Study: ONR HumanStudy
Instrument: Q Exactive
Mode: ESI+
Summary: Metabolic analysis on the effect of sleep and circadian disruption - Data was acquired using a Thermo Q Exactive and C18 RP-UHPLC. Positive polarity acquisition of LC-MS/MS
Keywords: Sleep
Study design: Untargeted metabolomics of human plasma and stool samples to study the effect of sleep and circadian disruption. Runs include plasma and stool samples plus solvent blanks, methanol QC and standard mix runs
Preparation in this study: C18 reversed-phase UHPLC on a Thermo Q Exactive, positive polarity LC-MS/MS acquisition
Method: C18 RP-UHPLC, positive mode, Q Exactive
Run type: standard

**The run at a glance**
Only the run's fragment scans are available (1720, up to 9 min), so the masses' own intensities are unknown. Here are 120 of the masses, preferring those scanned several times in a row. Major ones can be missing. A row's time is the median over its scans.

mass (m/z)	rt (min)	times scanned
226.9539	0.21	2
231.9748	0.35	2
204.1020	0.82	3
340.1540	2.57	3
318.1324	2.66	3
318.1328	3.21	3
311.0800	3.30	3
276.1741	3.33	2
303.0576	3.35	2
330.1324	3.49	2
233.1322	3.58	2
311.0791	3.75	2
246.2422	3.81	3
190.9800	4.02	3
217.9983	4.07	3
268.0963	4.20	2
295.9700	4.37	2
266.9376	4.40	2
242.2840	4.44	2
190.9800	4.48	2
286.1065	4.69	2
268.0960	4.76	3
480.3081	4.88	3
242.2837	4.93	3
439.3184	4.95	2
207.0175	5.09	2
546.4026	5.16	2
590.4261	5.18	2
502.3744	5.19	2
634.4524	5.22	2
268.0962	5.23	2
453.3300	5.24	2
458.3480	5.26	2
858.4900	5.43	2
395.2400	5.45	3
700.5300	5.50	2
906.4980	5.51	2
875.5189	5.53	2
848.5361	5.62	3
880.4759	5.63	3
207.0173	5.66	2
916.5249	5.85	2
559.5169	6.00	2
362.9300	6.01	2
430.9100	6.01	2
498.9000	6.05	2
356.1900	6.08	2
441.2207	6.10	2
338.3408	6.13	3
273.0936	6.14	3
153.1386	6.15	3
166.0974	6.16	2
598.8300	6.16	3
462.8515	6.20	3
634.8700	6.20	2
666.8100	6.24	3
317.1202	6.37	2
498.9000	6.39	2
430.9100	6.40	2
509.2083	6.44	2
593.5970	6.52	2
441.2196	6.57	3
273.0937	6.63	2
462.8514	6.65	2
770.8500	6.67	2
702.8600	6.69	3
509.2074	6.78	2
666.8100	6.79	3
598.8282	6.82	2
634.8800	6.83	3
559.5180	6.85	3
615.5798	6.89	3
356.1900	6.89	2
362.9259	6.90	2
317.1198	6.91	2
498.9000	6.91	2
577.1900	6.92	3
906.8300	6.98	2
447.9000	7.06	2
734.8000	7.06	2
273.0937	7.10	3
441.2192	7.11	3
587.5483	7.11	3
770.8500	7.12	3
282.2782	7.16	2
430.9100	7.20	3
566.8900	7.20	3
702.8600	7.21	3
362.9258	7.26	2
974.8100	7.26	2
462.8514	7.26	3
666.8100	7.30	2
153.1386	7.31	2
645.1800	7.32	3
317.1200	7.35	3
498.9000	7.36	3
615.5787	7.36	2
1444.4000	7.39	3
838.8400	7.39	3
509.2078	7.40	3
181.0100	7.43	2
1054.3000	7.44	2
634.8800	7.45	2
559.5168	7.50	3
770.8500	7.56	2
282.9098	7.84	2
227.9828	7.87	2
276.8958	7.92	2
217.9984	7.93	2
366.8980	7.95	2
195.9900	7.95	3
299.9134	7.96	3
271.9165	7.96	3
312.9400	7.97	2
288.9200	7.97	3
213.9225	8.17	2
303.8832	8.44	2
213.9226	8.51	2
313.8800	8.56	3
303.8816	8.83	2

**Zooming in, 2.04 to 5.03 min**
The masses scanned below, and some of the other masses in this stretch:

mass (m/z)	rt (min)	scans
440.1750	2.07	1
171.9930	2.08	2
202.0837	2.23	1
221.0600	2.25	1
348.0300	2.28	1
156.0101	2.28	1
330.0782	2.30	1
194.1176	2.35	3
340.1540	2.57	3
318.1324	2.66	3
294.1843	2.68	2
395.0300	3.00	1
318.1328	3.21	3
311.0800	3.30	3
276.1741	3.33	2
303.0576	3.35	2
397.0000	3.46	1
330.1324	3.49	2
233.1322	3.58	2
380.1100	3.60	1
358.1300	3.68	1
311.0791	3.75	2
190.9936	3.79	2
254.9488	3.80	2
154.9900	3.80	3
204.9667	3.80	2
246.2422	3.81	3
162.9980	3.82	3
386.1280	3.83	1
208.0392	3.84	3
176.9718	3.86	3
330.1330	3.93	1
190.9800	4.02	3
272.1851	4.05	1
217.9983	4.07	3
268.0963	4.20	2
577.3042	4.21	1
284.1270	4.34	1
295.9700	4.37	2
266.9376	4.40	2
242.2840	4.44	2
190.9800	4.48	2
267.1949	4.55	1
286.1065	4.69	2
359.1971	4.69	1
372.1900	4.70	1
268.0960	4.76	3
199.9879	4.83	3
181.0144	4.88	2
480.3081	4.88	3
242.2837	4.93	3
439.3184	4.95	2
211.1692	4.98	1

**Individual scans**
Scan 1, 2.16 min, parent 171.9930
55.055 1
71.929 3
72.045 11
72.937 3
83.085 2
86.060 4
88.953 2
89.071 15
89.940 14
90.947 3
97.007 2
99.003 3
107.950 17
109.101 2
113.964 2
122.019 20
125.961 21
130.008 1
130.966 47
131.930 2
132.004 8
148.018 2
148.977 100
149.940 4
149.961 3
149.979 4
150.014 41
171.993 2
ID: Likely inorganic or metal-containing ion. (p = 0.80)

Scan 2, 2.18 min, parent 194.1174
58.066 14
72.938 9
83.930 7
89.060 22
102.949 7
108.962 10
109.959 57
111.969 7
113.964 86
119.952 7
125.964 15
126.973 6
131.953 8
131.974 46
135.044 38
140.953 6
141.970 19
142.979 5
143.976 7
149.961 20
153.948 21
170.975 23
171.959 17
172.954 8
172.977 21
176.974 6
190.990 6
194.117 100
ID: Likely inorganic or metal-containing ion. (p = 0.80)

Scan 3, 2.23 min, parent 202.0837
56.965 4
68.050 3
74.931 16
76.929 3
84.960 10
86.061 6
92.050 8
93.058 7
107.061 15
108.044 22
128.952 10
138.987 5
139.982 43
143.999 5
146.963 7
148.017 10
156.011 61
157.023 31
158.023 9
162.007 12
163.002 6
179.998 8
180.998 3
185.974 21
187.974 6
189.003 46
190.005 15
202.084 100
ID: The ion is C10H13NNaO2+. Another ion of the same compound would help confirm this. Much of the strong signal is not assigned to this ion.

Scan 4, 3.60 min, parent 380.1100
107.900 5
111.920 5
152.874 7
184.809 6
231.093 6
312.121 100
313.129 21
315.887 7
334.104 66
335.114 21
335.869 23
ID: C19H19NNaO6+; most likely C19H19NO6 as [M+Na]+. No structure assigned. Another ion of the same compound would help confirm this. (p = 0.71).
Peak assignments:
335.114: C18H18NNaO4+•
334.104: C18H17NNaO4+

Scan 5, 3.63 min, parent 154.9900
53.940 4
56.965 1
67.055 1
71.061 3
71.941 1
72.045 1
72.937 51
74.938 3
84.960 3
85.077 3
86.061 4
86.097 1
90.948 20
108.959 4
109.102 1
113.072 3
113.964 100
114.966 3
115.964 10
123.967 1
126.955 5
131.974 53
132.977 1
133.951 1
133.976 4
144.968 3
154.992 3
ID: Likely inorganic or metal-containing ion. (p = 0.80)

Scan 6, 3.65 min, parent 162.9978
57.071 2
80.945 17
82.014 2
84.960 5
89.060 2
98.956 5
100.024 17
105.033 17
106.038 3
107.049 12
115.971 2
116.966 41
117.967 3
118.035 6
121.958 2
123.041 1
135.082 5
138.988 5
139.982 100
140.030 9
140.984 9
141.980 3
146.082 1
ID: Likely inorganic or metal-containing ion. (p = 0.80)

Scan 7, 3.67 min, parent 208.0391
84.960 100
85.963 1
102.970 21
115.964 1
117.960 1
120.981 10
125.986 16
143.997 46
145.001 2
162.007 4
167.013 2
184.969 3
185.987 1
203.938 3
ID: Reads as calcium adduct ion (CaC7H10N3O2+). (p = 0.80)

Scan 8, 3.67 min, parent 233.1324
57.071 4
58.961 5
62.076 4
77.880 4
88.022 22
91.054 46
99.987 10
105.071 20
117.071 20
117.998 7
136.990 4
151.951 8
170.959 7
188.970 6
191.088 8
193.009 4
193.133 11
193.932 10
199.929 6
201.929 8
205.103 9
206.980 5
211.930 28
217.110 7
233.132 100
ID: The ion is C18H17+. This scan alone may not settle the call.

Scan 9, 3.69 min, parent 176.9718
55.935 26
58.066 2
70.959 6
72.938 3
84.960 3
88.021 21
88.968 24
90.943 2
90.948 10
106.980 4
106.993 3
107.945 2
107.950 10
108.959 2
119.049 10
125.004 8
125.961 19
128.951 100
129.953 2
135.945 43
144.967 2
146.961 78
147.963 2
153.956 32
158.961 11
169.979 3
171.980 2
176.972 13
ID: Likely inorganic or metal-containing ion. (p = 0.80)

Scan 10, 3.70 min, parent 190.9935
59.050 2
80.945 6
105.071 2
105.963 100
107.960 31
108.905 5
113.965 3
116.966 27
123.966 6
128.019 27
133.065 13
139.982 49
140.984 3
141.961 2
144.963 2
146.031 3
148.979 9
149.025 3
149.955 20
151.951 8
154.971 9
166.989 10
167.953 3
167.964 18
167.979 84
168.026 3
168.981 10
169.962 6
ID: Likely inorganic or metal-containing ion. (p = 0.80)

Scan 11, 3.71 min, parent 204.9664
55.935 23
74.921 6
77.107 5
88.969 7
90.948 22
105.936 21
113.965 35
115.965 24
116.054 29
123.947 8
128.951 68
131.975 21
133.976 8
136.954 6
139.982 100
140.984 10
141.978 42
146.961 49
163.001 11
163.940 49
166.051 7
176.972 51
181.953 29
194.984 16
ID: Likely inorganic or metal-containing ion. (p = 0.80)

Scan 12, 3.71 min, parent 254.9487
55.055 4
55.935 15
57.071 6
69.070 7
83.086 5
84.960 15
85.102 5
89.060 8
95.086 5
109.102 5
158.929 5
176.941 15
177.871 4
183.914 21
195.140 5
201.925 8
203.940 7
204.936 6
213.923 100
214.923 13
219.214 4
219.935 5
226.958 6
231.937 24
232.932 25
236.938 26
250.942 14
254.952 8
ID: Likely inorganic or metal-containing ion. (p = 0.80)

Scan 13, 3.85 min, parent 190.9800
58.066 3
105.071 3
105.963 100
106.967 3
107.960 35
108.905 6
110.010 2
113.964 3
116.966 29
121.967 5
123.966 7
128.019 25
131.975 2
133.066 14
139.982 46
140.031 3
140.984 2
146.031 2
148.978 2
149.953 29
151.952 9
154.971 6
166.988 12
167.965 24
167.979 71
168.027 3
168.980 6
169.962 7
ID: Likely inorganic or metal-containing ion. (p = 0.80)

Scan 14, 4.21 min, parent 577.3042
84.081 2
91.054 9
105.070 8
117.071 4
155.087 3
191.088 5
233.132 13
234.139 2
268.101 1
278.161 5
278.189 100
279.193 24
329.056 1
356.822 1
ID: No confident formula. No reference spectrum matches.

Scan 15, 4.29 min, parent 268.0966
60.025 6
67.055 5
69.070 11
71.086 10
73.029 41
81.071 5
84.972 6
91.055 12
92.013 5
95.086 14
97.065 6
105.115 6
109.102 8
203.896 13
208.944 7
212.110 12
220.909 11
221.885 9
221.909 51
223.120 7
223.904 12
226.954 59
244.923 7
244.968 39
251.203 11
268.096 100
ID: Tentative composition C16H14NO3+. This scan alone may not settle the call. Much of the strong signal is not assigned to this ion.

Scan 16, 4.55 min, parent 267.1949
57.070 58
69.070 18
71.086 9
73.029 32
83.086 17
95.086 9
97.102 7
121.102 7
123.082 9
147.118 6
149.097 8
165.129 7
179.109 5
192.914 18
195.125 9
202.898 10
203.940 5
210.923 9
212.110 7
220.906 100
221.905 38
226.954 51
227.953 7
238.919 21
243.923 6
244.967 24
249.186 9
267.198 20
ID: The ion is C16H27O3+. Much of the strong signal is not assigned to this ion.

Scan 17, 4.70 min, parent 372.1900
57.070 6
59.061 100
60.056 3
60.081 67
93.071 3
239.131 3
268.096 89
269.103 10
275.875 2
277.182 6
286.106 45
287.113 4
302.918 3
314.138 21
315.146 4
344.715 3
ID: Formula candidates: C20H26N3O4+ 0.35. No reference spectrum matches.

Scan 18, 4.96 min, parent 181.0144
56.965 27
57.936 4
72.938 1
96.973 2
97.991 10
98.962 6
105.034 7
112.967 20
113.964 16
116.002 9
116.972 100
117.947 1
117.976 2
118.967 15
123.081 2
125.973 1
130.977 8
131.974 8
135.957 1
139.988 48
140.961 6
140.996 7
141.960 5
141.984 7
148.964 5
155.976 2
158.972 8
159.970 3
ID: Likely inorganic or metal-containing ion. (p = 0.80)

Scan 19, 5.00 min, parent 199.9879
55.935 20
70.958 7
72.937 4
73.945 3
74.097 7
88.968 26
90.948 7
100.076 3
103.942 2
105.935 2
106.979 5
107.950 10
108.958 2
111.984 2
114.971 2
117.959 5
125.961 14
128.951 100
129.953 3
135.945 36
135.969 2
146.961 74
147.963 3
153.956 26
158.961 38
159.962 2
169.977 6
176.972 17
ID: Likely inorganic or metal-containing ion. (p = 0.80)

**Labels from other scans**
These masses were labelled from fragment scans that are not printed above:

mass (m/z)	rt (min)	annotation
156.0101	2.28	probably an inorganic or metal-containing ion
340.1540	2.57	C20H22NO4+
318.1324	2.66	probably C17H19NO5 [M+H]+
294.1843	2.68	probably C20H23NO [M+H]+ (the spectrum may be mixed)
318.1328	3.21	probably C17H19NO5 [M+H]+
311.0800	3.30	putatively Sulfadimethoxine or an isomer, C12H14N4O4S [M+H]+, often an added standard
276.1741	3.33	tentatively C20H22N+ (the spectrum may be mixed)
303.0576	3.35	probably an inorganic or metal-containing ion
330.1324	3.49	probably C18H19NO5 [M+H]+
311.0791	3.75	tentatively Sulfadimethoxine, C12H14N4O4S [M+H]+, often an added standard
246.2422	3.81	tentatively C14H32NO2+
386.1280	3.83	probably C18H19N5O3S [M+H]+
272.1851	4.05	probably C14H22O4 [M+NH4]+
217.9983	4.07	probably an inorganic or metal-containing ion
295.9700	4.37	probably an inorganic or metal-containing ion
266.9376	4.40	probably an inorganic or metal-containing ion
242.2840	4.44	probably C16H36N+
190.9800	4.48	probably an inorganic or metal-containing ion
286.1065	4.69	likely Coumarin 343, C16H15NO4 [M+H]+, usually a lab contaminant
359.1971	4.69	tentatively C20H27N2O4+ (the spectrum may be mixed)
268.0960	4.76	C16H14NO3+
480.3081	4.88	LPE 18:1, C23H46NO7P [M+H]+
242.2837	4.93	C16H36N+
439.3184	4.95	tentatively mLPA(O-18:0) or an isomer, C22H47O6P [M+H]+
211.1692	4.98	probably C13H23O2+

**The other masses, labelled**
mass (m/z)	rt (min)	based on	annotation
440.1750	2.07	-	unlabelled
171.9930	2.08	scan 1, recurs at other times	probably an inorganic or metal-containing ion (perhaps background, or a peak's tail)
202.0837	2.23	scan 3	probably C10H13NNaO2+ (the spectrum may be mixed)
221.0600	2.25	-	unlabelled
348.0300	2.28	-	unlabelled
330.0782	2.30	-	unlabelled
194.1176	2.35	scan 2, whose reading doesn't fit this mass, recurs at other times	unlabelled (perhaps background, or a peak's tail)
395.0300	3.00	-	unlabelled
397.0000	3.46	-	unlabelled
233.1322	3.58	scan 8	probably C18H17+
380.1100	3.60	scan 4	probably C19H19NO6 [M+Na]+
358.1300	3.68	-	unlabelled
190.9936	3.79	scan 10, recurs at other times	probably an inorganic or metal-containing ion (perhaps background, or a peak's tail)
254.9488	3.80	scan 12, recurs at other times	probably an inorganic or metal-containing ion (perhaps background, or a peak's tail)
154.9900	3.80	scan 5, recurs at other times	probably an inorganic or metal-containing ion (perhaps background, or a peak's tail)
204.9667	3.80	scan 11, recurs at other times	probably an inorganic or metal-containing ion (perhaps background, or a peak's tail)
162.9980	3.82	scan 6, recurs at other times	probably an inorganic or metal-containing ion (perhaps background, or a peak's tail)
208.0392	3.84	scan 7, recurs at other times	probably a calcium adduct ion (perhaps background, or a peak's tail)
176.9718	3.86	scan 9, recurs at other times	probably an inorganic or metal-containing ion (perhaps background, or a peak's tail)
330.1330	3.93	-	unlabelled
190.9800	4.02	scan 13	probably an inorganic or metal-containing ion
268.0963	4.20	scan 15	tentatively C16H14NO3+ (the spectrum may be mixed)
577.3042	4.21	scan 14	unlabelled
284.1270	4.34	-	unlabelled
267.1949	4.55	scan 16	probably C16H27O3+ (the spectrum may be mixed)
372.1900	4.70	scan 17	unlabelled
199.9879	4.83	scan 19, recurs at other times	probably an inorganic or metal-containing ion (perhaps background, or a peak's tail)
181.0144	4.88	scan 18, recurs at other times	probably an inorganic or metal-containing ion (perhaps background, or a peak's tail)